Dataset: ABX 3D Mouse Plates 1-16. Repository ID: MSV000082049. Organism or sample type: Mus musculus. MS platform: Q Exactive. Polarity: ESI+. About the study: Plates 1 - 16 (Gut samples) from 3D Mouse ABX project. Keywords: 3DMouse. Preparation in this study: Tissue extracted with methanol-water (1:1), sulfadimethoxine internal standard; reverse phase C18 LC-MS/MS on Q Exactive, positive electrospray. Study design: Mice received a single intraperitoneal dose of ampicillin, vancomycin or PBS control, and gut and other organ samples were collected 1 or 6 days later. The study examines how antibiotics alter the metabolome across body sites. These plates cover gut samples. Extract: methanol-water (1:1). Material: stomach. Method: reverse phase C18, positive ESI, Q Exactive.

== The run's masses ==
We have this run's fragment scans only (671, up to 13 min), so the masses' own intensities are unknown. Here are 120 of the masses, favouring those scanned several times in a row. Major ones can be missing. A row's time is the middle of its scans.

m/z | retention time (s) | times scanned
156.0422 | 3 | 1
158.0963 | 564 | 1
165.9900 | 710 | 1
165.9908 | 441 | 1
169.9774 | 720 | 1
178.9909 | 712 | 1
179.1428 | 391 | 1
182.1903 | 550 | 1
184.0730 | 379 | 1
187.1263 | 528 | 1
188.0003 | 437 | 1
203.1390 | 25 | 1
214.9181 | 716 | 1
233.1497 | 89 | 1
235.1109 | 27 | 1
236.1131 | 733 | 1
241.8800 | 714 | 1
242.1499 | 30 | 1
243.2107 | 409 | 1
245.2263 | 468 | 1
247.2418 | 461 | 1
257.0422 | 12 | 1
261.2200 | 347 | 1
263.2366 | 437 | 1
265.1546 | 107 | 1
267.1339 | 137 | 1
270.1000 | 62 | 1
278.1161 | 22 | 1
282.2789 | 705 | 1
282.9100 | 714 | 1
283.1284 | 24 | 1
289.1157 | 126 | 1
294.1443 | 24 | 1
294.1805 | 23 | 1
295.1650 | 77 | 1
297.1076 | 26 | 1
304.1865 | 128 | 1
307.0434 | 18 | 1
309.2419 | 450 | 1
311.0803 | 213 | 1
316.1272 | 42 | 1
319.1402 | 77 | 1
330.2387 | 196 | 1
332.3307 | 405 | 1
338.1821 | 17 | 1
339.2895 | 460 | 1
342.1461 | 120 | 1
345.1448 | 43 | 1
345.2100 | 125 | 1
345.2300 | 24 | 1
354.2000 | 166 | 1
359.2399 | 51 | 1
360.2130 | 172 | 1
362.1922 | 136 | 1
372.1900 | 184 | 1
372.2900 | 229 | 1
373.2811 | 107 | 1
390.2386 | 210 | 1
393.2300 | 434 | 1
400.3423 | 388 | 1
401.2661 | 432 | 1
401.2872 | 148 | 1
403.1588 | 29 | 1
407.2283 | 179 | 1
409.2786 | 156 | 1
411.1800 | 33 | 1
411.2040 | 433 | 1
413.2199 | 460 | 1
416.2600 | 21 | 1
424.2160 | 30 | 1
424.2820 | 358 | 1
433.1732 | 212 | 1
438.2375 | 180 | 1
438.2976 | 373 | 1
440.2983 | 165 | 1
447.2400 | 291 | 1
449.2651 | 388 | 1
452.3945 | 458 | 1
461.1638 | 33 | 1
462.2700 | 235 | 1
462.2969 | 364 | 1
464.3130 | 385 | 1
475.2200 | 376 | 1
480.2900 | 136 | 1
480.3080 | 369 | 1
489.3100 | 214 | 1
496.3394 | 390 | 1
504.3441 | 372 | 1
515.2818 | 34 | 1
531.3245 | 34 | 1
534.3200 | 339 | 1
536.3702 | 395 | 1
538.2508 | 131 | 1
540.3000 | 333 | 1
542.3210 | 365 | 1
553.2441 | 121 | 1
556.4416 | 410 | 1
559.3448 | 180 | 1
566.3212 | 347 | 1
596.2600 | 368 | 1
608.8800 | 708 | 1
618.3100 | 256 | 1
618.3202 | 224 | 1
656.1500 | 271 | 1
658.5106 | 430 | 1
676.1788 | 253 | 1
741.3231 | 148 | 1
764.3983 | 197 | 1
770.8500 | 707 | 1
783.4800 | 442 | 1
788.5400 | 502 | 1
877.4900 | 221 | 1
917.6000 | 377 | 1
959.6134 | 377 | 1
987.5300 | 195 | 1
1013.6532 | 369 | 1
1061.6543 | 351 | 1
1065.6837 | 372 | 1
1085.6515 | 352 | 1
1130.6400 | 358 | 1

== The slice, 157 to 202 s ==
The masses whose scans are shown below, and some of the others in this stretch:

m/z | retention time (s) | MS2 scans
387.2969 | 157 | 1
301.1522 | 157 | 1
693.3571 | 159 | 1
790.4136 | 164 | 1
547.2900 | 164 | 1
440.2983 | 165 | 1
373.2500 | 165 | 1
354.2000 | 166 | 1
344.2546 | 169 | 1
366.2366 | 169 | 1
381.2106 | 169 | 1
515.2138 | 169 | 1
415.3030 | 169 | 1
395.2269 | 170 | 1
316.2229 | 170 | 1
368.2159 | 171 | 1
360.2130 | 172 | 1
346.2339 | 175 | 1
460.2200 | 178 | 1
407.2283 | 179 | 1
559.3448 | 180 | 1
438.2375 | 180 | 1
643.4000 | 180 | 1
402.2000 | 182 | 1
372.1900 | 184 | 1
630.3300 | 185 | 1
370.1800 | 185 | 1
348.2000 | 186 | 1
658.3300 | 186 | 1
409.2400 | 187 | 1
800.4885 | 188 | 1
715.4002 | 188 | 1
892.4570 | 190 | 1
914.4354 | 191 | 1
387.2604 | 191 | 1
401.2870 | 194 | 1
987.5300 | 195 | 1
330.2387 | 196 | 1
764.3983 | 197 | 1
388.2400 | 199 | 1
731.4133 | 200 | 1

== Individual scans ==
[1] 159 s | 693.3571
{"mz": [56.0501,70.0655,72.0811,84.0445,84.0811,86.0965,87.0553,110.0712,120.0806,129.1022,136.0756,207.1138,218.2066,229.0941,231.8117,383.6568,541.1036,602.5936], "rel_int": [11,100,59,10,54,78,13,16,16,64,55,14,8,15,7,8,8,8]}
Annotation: Tentative composition C34H50N6NaO8+. This ion alone may not settle the call.
Assigned peaks:
  56.0501 C3H6N+
  70.0655 C4H8N+
  72.0811 C4H10N+
  84.0445 C4H6NO+
  84.0811 C5H10N+
  86.0965 C5H12N+
  87.0553 C3H7N2O+
  110.0712 C5H8N3+
  120.0806 C8H10N+
  129.1022 C6H13N2O+
  136.0756 C8H10NO+

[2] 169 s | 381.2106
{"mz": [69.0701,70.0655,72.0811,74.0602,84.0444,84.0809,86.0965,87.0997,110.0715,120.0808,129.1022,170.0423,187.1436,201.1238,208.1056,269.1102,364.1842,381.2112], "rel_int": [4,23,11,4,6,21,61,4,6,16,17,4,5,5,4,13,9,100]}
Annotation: Tentative composition C16H30N4NaO5+. This ion alone may not settle the call.
Assigned peaks:
  69.0701 C5H9+
  70.0655 C4H8N+
  72.0811 C4H10N+
  74.0602 C3H8NO+
  84.0444 C4H6NO+
  84.0809 C5H10N+
  86.0965 C5H12N+
  110.0715 C5H8N3+
  120.0808 C8H10N+
  129.1022 C6H13N2O+
  170.0423 C5H9NNaO4+
  187.1436 C9H19N2O2+
  201.1238 C9H17N2O3+
  208.1056 C8H15N3NaO2+
  269.1102 C10H18N2NaO5+
  364.1842 C16H27N3NaO5+ (NH3 lost)
  381.2112 C16H30N4NaO5+ precursor

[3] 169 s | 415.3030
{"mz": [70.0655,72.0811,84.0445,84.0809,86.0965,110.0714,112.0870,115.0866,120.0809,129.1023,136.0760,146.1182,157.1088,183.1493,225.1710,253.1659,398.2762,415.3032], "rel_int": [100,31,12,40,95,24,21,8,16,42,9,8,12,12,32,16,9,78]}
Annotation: C19H39N6O4+; most likely C19H38N6O4 as [M+H]+. No structure assigned.
Assigned peaks:
  70.0655 C4H8N+
  72.0811 C4H10N+
  84.0445 C4H6NO+
  84.0809 C5H10N+
  86.0965 C5H12N+
  110.0714 C5H8N3+
  112.0870 C5H10N3+
  115.0866 C5H11N2O+
  120.0809 C8H10N+
  129.1023 C6H13N2O+
  136.0760 C8H10NO+
  146.1182 C7H16NO2+
  157.1088 C6H13N4O+
  183.1493 C10H19N2O+
  225.1710 C11H21N4O+
  253.1659 C12H21N4O2+
  398.2762 C19H36N5O4+ (NH3 lost)
  415.3032 C19H39N6O4+ precursor

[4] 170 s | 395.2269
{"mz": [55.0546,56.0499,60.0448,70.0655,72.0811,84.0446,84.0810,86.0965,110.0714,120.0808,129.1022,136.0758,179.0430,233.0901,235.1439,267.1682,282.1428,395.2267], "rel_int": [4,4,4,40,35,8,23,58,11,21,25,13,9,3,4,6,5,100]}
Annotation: Tentative composition C17H32N4NaO5+.
Assigned peaks:
  55.0546 C4H7+
  56.0499 C3H6N+
  60.0448 C2H6NO+
  70.0655 C4H8N+
  72.0811 C4H10N+
  84.0446 C4H6NO+
  84.0810 C5H10N+
  86.0965 C5H12N+
  110.0714 C5H8N3+
  120.0808 C8H10N+
  129.1022 C6H13N2O+
  136.0758 C8H10NO+
  179.0430 C6H8N2NaO3+
  233.0901 C10H14N2NaO3+
  235.1439 C13H19N2O2+
  267.1682 C12H24N2NaO3+
  282.1428 C11H21N3NaO4+
  395.2267 C17H32N4NaO5+ precursor

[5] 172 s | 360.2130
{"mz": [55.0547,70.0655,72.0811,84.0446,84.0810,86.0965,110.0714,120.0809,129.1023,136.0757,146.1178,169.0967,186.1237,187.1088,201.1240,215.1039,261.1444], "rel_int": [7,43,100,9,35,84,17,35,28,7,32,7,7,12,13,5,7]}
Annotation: C16H30N3O6+; most likely C16H29N3O6 as [M+H]+. No structure assigned.
Ranked candidates for C16H29N3O6 [M+H]+:
  Leu-Val-Glu, CC(C)CC(N)C(=O)NC(C(=O)NC(CCC(=O)O)C(=O)O)C(C)C: 0.07
  Val-Leu-Glu, CC(C)CC(NC(=O)C(N)C(C)C)C(=O)NC(CCC(=O)O)C(=O)O: 0.07
  Val-Glu-Ile, CCC(C)C(NC(=O)C(CCC(=O)O)NC(=O)C(N)C(C)C)C(=O)O: 0.05
  COC(=O)C(CC(C)C)NC(=O)C(CC(=O)O)NC(=O)C(N)C(C)C (in silico): 0.03
  not listed: 0.78
Assigned peaks:
  55.0547 C4H7+
  70.0655 C4H8N+
  72.0811 C4H10N+
  84.0446 C4H6NO+
  84.0810 C5H10N+
  86.0965 C5H12N+
  110.0714 C5H8N3+
  120.0809 C8H10N+
  129.1023 C6H13N2O+
  136.0757 C8H10NO+
  146.1178 C7H16NO2+
  169.0967 C8H13N2O2+
  186.1237 C8H16N3O2+
  201.1240 C9H17N2O3+
  261.1444 C11H21N2O5+ (C5H9NO lost)

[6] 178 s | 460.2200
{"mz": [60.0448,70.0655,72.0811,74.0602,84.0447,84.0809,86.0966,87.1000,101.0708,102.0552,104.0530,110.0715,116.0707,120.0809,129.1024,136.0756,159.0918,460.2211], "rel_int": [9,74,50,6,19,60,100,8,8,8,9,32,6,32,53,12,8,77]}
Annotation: C25H31N3NaO4+; most likely C25H31N3O4 as [M+Na]+. No structure assigned.
Ranked candidates for C25H31N3O4 [M+Na]+:
  Dicoumaroyl Spermidine, O=C(C=Cc1ccc(O)cc1)NCCCCNCCCNC(=O)C=Cc1ccc(O)cc1: 0.14
  O=C1CC(c2ccc(O)cc2)NCCCN(C(=O)C=Cc2ccc(O)cc2)CCCCN1: 0.13
  Lunarine, O=C1CCC23C=CC(=O)NCCCCNCCCNC(=O)C=Cc4ccc(c2c4)OC3C1: 0.08
  not listed: 0.65
Assigned peaks:
  60.0448 C2H6NO+
  70.0655 C4H8N+
  72.0811 C4H10N+
  74.0602 C3H8NO+
  84.0447 C4H6NO+
  84.0809 C5H10N+
  86.0966 C5H12N+
  101.0708 C4H9N2O+
  102.0552 C4H8NO2+
  110.0715 C5H8N3+
  116.0707 C5H10NO2+
  120.0809 C8H10N+
  129.1024 C6H13N2O+
  136.0756 C8H10NO+
  159.0918 C10H11N2+
  460.2211 C25H31N3NaO4+ precursor

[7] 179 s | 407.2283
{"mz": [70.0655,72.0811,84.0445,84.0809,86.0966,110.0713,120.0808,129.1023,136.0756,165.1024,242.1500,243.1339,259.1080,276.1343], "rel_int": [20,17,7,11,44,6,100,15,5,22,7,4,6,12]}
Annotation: C20H31N4O5+; most likely C20H30N4O5 as [M+H]+. No structure assigned.
Ranked candidates for C20H30N4O5 [M+H]+:
  Gln-Phe-Ile, CCC(C)C(NC(=O)C(Cc1ccccc1)NC(=O)C(N)CCC(N)=O)C(=O)O: 0.15
  not listed: 0.85
Assigned peaks:
  70.0655 C4H8N+
  72.0811 C4H10N+
  84.0445 C4H6NO+
  84.0809 C5H10N+
  86.0966 C5H12N+
  110.0713 C5H8N3+
  120.0808 C8H10N+
  129.1023 C6H13N2O+
  136.0756 C8H10NO+
  165.1024 C9H13N2O+
  242.1500 C11H20N3O3+
  243.1339 C11H19N2O4+
  259.1080 C14H15N2O3+
  276.1343 C14H18N3O3+

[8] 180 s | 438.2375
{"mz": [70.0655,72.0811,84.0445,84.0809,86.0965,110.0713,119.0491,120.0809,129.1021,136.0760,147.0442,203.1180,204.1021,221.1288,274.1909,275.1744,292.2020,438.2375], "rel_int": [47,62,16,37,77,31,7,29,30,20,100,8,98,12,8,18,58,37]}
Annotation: Elutes with scan 6, and the two masses fit one molecule, C25H31N3O4, as [M+Na]+ there and [M+H]+ here. [M+H]+ of C25H31N3O4; best candidate, uncertain: Dicoumaroyl Spermidine, O=C(C=Cc1ccc(O)cc1)NCCCCNCCCNC(=O)C=Cc1ccc(O)cc1.
Ranked candidates for C25H31N3O4 [M+H]+:
  Dicoumaroyl Spermidine, O=C(C=Cc1ccc(O)cc1)NCCCCNCCCNC(=O)C=Cc1ccc(O)cc1: 0.66
  O=C1CC(c2ccc(O)cc2)NCCCN(C(=O)C=Cc2ccc(O)cc2)CCCCN1: 0.05
  NCCCNCCCCN(C(=O)C=Cc1ccc(O)cc1)C(=O)C=Cc1ccc(O)cc1: 0.03
  not listed: 0.26
Assigned peaks:
  70.0655 C4H8N+
  72.0811 C4H10N+
  84.0445 C4H6NO+
  84.0809 C5H10N+
  86.0965 C5H12N+
  110.0713 C5H8N3+
  119.0491 C8H7O+
  120.0809 C8H10N+
  129.1021 C6H13N2O+
  136.0760 C8H10NO+
  147.0442 C9H7O2+
  203.1180 C12H15N2O+
  204.1021 C12H14NO2+
  221.1288 C12H17N2O2+
  274.1909 C16H24N3O+
  275.1744 C16H23N2O2+
  292.2020 C16H26N3O2+
  438.2375 C25H32N3O4+ precursor

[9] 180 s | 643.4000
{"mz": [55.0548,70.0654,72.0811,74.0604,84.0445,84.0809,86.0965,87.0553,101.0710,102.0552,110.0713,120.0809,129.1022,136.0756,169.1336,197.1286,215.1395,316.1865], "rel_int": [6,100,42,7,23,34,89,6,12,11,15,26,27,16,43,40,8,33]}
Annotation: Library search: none. No formula scored well. Low-mass fragments fit 169.1336 C9H17N2O+, 136.0756 C8H10NO+, 129.1022 C6H13N2O+, 120.0809 C8H10N+, 110.0713 C5H8N3+, 102.0552 C4H8NO2+, 101.0710 C4H9N2O+, 87.0553 C3H7N2O+, 86.0965 C5H12N+, 84.0809 C5H10N+, 84.0445 C4H6NO+, 74.0604 C3H8NO+, 72.0811 C4H10N+, 70.0654 C4H8N+, 55.0548 C4H7+. Commonly read as 136.0756 (tyrosine immonium), 120.0809 (phenylalanine immonium), 110.0713 (histidine immonium), though other structures fit.

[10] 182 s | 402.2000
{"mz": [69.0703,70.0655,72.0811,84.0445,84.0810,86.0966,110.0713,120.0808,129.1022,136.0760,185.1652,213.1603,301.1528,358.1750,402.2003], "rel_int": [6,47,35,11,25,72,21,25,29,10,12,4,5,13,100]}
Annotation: C19H29N3NaO5+; most likely C19H29N3O5 as [M+Na]+. No structure assigned. This ion alone may not settle the call.
Assigned peaks:
  69.0703 C5H9+
  70.0655 C4H8N+
  72.0811 C4H10N+
  84.0445 C4H6NO+
  84.0810 C5H10N+
  86.0966 C5H12N+
  110.0713 C5H8N3+
  120.0808 C8H10N+
  129.1022 C6H13N2O+
  136.0760 C8H10NO+
  185.1652 C10H21N2O+
  213.1603 C11H21N2O2+
  301.1528 C15H22N2NaO3+
  402.2003 C19H29N3NaO5+ precursor

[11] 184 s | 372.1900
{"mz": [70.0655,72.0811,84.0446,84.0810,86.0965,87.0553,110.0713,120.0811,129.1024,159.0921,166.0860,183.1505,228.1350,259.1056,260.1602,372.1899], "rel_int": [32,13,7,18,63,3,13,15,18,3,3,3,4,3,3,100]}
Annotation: C18H27N3NaO4+; most likely C18H27N3O4 as [M+Na]+. No structure assigned. This ion alone may not settle the call.
Assigned peaks:
  70.0655 C4H8N+
  72.0811 C4H10N+
  84.0446 C4H6NO+
  84.0810 C5H10N+
  86.0965 C5H12N+
  87.0553 C3H7N2O+
  110.0713 C5H8N3+
  120.0811 C8H10N+
  129.1024 C6H13N2O+
  159.0921 C10H11N2+
  166.0860 C9H12NO2+
  259.1056 C12H16N2NaO3+
  260.1602 C11H22N3O4+
  372.1899 C18H27N3NaO4+ precursor

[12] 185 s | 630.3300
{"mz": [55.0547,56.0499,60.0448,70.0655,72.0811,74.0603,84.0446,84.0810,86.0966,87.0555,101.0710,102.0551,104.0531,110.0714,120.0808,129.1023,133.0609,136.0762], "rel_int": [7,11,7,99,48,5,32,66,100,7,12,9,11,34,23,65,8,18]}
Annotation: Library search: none. No formula scored well. Low-mass fragments fit 136.0762 C8H10NO+, 129.1023 C6H13N2O+, 120.0808 C8H10N+, 110.0714 C5H8N3+, 102.0551 C4H8NO2+, 101.0710 C4H9N2O+, 87.0555 C3H7N2O+, 86.0966 C5H12N+, 84.0810 C5H10N+, 84.0446 C4H6NO+, 72.0811 C4H10N+, 70.0655 C4H8N+, 60.0448 C2H6NO+, 56.0499 C3H6N+, 55.0547 C4H7+. Commonly read as 136.0762 (tyrosine immonium), 120.0808 (phenylalanine immonium), 110.0714 (histidine immonium), though other structures fit.

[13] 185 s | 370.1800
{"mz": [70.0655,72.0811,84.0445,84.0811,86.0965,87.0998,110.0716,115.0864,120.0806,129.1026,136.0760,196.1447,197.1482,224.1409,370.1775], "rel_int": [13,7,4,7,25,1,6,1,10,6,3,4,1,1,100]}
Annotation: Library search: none. Formula candidates: C17H28N3O4S+ 0.11. Low-mass fragments fit 136.0760 C8H10NO+, 129.1026 C6H13N2O+, 120.0806 C8H10N+, 86.0965 C5H12N+, 84.0811 C5H10N+, 84.0445 C4H6NO+, 72.0811 C4H10N+, 70.0655 C4H8N+. Commonly read as 120.0806 (phenylalanine immonium), 86.0965 (leucine or isoleucine immonium), 84.0811 (lysine or pipecolate immonium), though other structures fit.

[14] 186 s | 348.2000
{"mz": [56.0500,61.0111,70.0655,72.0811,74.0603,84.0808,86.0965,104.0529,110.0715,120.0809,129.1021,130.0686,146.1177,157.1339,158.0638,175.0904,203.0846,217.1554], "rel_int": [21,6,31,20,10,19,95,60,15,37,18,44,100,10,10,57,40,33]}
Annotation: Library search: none. Formula candidates: C20H30NO2S+ 0.18. Low-mass fragments fit 157.1339 C8H17N2O+, 146.1177 C7H16NO2+, 120.0809 C8H10N+, 110.0715 C5H8N3+, 86.0965 C5H12N+, 84.0808 C5H10N+, 74.0603 C3H8NO+, 72.0811 C4H10N+, 70.0655 C4H8N+, 56.0500 C3H6N+. Commonly read as 120.0809 (phenylalanine immonium), 86.0965 (leucine or isoleucine immonium), 84.0808 (lysine or pipecolate immonium), though other structures fit.

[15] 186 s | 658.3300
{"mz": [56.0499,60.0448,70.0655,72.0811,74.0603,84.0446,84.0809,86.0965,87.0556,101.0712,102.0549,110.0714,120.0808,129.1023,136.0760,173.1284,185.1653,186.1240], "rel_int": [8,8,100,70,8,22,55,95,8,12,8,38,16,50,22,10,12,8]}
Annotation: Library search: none. No formula scored well. Low-mass fragments fit 173.1284 C8H17N2O2+, 136.0760 C8H10NO+, 129.1023 C6H13N2O+, 120.0808 C8H10N+, 110.0714 C5H8N3+, 102.0549 C4H8NO2+, 101.0712 C4H9N2O+, 87.0556 C3H7N2O+, 86.0965 C5H12N+, 84.0809 C5H10N+, 84.0446 C4H6NO+, 74.0603 C3H8NO+, 72.0811 C4H10N+, 70.0655 C4H8N+, 60.0448 C2H6NO+, 56.0499 C3H6N+. Commonly read as 136.0760 (tyrosine immonium), 120.0808 (phenylalanine immonium), 110.0714 (histidine immonium), though other structures fit.

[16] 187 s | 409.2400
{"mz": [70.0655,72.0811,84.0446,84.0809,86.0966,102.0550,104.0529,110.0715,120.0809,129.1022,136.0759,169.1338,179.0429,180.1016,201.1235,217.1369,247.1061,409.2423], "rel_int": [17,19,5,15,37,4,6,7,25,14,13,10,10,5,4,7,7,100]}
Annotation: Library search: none. No formula scored well. Low-mass fragments fit 169.1338 C9H17N2O+, 136.0759 C8H10NO+, 129.1022 C6H13N2O+, 120.0809 C8H10N+, 110.0715 C5H8N3+, 102.0550 C4H8NO2+, 86.0966 C5H12N+, 84.0809 C5H10N+, 84.0446 C4H6NO+, 72.0811 C4H10N+, 70.0655 C4H8N+. Commonly read as 136.0759 (tyrosine immonium), 120.0809 (phenylalanine immonium), 110.0715 (histidine immonium), though other structures fit.

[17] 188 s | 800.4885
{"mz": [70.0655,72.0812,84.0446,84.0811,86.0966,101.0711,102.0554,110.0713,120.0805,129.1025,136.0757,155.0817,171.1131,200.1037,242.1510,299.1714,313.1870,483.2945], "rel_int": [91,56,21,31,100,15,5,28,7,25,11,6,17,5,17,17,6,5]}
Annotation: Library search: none. No formula scored well. Low-mass fragments fit 171.1131 C8H15N2O2+, 155.0817 C7H11N2O2+, 136.0757 C8H10NO+, 129.1025 C6H13N2O+, 120.0805 C8H10N+, 110.0713 C5H8N3+, 102.0554 C4H8NO2+, 101.0711 C4H9N2O+, 86.0966 C5H12N+, 84.0811 C5H10N+, 84.0446 C4H6NO+, 72.0812 C4H10N+, 70.0655 C4H8N+. Commonly read as 110.0713 (histidine immonium), 86.0966 (leucine or isoleucine immonium), 84.0811 (lysine or pipecolate immonium), though other structures fit.

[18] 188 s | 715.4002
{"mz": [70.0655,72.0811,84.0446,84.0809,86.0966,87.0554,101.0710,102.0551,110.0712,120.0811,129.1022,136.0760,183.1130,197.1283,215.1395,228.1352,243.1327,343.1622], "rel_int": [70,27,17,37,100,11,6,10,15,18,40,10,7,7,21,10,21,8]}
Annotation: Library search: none. No formula scored well. Low-mass fragments fit 136.0760 C8H10NO+, 129.1022 C6H13N2O+, 120.0811 C8H10N+, 110.0712 C5H8N3+, 102.0551 C4H8NO2+, 101.0710 C4H9N2O+, 87.0554 C3H7N2O+, 86.0966 C5H12N+, 84.0809 C5H10N+, 84.0446 C4H6NO+, 72.0811 C4H10N+, 70.0655 C4H8N+. Commonly read as 120.0811 (phenylalanine immonium), 84.0809 (lysine or pipecolate immonium), 84.0446 (glutamate or glutamine fragment), though other structures fit.

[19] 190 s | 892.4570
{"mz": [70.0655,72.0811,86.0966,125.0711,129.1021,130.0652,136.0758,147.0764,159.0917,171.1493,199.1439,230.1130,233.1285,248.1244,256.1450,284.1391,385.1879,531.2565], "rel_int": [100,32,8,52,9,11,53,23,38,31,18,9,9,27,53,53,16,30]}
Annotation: Likely CC(C)C(N)C(=O)NC(C(=O)NC(Cc1ccc(O)cc1)C(=O)N1CCCC1C(=O)NC(Cc1c[nH]c2ccccc12)C(=O)NC(C(=O)NC(CCC(N)=O)C(=O)O)C(C)O)C(C)C or a close isomer (C44H61N9O11, [M+H]+). Likely class: Polypeptides.
Assigned peaks:
  70.0655 C4H8N+
  72.0811 C4H10N+
  86.0966 C5H12N+
  125.0711 C6H9N2O+
  129.1021 C6H13N2O+
  130.0652 C9H8N+
  136.0758 C8H10NO+
  147.0764 C5H11N2O3+
  159.0917 C10H11N2+
  171.1493 C9H19N2O+
  199.1439 C10H19N2O2+
  230.1130 C9H16N3O4+
  233.1285 C13H17N2O2+
  248.1244 C9H18N3O5+
  256.1450 C15H18N3O+
  284.1391 C16H18N3O2+

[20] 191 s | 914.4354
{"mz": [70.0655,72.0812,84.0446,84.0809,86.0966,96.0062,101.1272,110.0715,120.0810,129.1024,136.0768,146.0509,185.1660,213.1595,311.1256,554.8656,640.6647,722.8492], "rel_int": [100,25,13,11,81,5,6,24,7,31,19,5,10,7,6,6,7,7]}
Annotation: Appears at about the same time as scan 19, and together they fit one molecule, C44H61N9O11, as [M+H]+ there and [M+Na]+ here. Likely CC(C)C(N)C(=O)NC(C(=O)NC(Cc1ccc(O)cc1)C(=O)N1CCCC1C(=O)NC(Cc1c[nH]c2ccccc12)C(=O)NC(C(=O)NC(CCC(N)=O)C(=O)O)C(C)O)C(C)C or a close isomer (C44H61N9O11, [M+Na]+). This ion alone may not settle the call.
Assigned peaks:
  70.0655 C4H8N+
  72.0812 C4H10N+
  84.0446 C4H6NO+
  84.0809 C5H10N+
  86.0966 C5H12N+
  96.0062 C2H3NNaO2+
  110.0715 C5H8N3+
  120.0810 C8H10N+
  129.1024 C6H13N2O+
  213.1595 C11H21N2O2+

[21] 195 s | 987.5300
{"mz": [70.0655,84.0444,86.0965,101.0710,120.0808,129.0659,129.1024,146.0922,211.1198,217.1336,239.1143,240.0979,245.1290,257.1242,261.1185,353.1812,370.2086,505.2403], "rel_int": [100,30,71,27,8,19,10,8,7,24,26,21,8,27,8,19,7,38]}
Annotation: Tentative composition C45H71N12O13+. This ion alone may not settle the call.
Assigned peaks:
  70.0655 C4H8N+
  84.0444 C4H6NO+
  86.0965 C5H12N+
  101.0710 C4H9N2O+
  120.0808 C8H10N+
  129.0659 C5H9N2O2+
  129.1024 C6H13N2O+
  146.0922 C5H12N3O2+
  211.1198 C9H15N4O2+
  217.1336 C13H17N2O+
  239.1143 C10H15N4O3+
  240.0979 C10H14N3O4+
  245.1290 C14H17N2O2+
  261.1185 C9H17N4O5+

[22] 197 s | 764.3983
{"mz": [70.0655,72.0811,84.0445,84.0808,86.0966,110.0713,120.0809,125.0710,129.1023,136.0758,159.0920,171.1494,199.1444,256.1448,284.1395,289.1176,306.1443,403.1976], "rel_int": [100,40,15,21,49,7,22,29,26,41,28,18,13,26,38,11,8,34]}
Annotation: Likely CC(C)C(N)C(=O)NC(C(=O)NC(Cc1ccc(O)cc1)C(=O)N1CCCC1C(=O)NC(Cc1c[nH]c2ccccc12)C(=O)NC(C(=O)O)C(C)O)C(C)C or a close isomer (C39H53N7O9, [M+H]+).
Assigned peaks:
  70.0655 C4H8N+
  72.0811 C4H10N+
  84.0445 C4H6NO+
  84.0808 C5H10N+
  86.0966 C5H12N+
  110.0713 C5H8N3+
  120.0809 C8H10N+
  125.0710 C6H9N2O+
  129.1023 C6H13N2O+
  136.0758 C8H10NO+
  159.0920 C10H11N2+
  171.1494 C9H19N2O+
  199.1444 C10H19N2O2+
  256.1448 C15H18N3O+
  284.1395 C16H18N3O2+
  289.1176 C15H17N2O4+
  306.1443 C15H20N3O4+

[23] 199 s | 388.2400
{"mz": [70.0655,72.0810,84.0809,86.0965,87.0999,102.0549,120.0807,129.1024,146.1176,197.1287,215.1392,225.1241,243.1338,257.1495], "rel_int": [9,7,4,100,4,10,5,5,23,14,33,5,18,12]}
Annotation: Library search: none. No formula scored well. Low-mass fragments fit 146.1176 C7H16NO2+, 129.1024 C6H13N2O+, 102.0549 C4H8NO2+, 86.0965 C5H12N+, 72.0810 C4H10N+, 70.0655 C4H8N+. Commonly read as 86.0965 (leucine or isoleucine immonium), though other structures fit.

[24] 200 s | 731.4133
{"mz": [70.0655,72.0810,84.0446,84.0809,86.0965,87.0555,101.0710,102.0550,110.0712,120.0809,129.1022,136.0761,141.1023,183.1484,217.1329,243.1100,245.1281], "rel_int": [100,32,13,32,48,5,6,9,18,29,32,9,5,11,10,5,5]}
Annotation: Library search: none. No formula scored well. Low-mass fragments fit 141.1023 C7H13N2O+, 136.0761 C8H10NO+, 129.1022 C6H13N2O+, 120.0809 C8H10N+, 110.0712 C5H8N3+, 102.0550 C4H8NO2+, 101.0710 C4H9N2O+, 86.0965 C5H12N+, 84.0809 C5H10N+, 84.0446 C4H6NO+, 72.0810 C4H10N+, 70.0655 C4H8N+. Commonly read as 120.0809 (phenylalanine immonium), 110.0712 (histidine immonium), 86.0965 (leucine or isoleucine immonium), though other structures fit.

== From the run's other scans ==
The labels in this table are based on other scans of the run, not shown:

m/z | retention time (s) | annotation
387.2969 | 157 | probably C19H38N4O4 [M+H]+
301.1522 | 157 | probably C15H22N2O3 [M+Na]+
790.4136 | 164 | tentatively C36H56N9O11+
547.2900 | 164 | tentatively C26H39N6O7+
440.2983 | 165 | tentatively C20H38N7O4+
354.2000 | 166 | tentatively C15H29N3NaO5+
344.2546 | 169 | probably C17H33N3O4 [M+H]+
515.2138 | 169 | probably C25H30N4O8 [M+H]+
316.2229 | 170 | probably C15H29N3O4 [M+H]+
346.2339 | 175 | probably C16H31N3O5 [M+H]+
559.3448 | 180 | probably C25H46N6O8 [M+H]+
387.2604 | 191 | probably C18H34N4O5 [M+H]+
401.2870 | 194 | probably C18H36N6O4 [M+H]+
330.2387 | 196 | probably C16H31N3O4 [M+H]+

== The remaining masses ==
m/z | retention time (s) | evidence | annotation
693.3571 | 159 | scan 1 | tentatively C34H50N6NaO8+
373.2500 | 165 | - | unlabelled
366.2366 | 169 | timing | probably [M+Na]+ of the molecule that gives 344.2546 (C17H33N3O4)
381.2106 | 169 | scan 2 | tentatively C16H30N4NaO5+
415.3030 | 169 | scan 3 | probably C19H38N6O4 [M+H]+
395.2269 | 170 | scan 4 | tentatively C17H32N4NaO5+
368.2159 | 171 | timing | probably [M+Na]+ of the molecule that gives 346.2339 (C16H31N3O5)
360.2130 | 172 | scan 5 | probably C16H29N3O6 [M+H]+
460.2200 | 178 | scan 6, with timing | probably [M+Na]+ of the molecule that gives 438.2375 (tentatively Dicoumaroyl Spermidine)
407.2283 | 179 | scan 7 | probably C20H30N4O5 [M+H]+
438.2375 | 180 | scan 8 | tentatively Dicoumaroyl Spermidine, C25H31N3O4 [M+H]+
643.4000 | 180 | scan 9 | unlabelled
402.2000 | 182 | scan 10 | probably C19H29N3O5 [M+Na]+
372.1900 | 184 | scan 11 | probably C18H27N3O4 [M+Na]+
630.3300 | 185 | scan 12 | unlabelled
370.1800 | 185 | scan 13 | unlabelled
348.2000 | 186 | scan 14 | unlabelled
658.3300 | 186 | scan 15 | unlabelled
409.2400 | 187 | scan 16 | unlabelled
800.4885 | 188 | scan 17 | unlabelled
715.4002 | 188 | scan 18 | unlabelled
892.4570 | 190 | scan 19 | likely CC(C)C(N)C(=O)NC(C(=O)NC(Cc1ccc(O)cc1)C(=O)N1CCCC1C(=O)NC(Cc1c[nH]c2ccccc12)C(=O)NC(C(=O)NC(CCC(N)=O)C(=O)O)C(C)O)C(C)C or an isomer, C44H61N9O11 [M+H]+
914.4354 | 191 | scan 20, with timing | probably [M+Na]+ of the molecule that gives 892.4570 (C44H61N9O11)
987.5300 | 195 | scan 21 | tentatively C45H71N12O13+
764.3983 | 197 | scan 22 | likely CC(C)C(N)C(=O)NC(C(=O)NC(Cc1ccc(O)cc1)C(=O)N1CCCC1C(=O)NC(Cc1c[nH]c2ccccc12)C(=O)NC(C(=O)O)C(C)O)C(C)C or an isomer, C39H53N7O9 [M+H]+
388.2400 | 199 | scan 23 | unlabelled
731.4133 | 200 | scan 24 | unlabelled

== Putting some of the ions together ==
- At 169 s, 2 masses probably come from one molecule, C17H33N3O4: 344.2546 [M+H]+ and 366.2366 [M+Na]+.
- At 175 s, 2 masses probably come from one molecule, C16H31N3O5: 346.2339 [M+H]+ and 368.2159 [M+Na]+.
- At 180 s, 2 masses probably come from one molecule, tentatively Dicoumaroyl Spermidine (C25H31N3O4): 438.2375 [M+H]+ and 460.2200 [M+Na]+.
- At 190 s, 2 masses probably come from one molecule, likely CC(C)C(N)C(=O)NC(C(=O)NC(Cc1ccc(O)cc1)C(=O)N1CCCC1C(=O)NC(Cc1c[nH]c2ccccc12)C(=O)NC(C(=O)NC(CCC(N)=O)C(=O)O)C(C)O)C(C)C or an isomer (C44H61N9O11): 892.4570 [M+H]+ and 914.4354 [M+Na]+.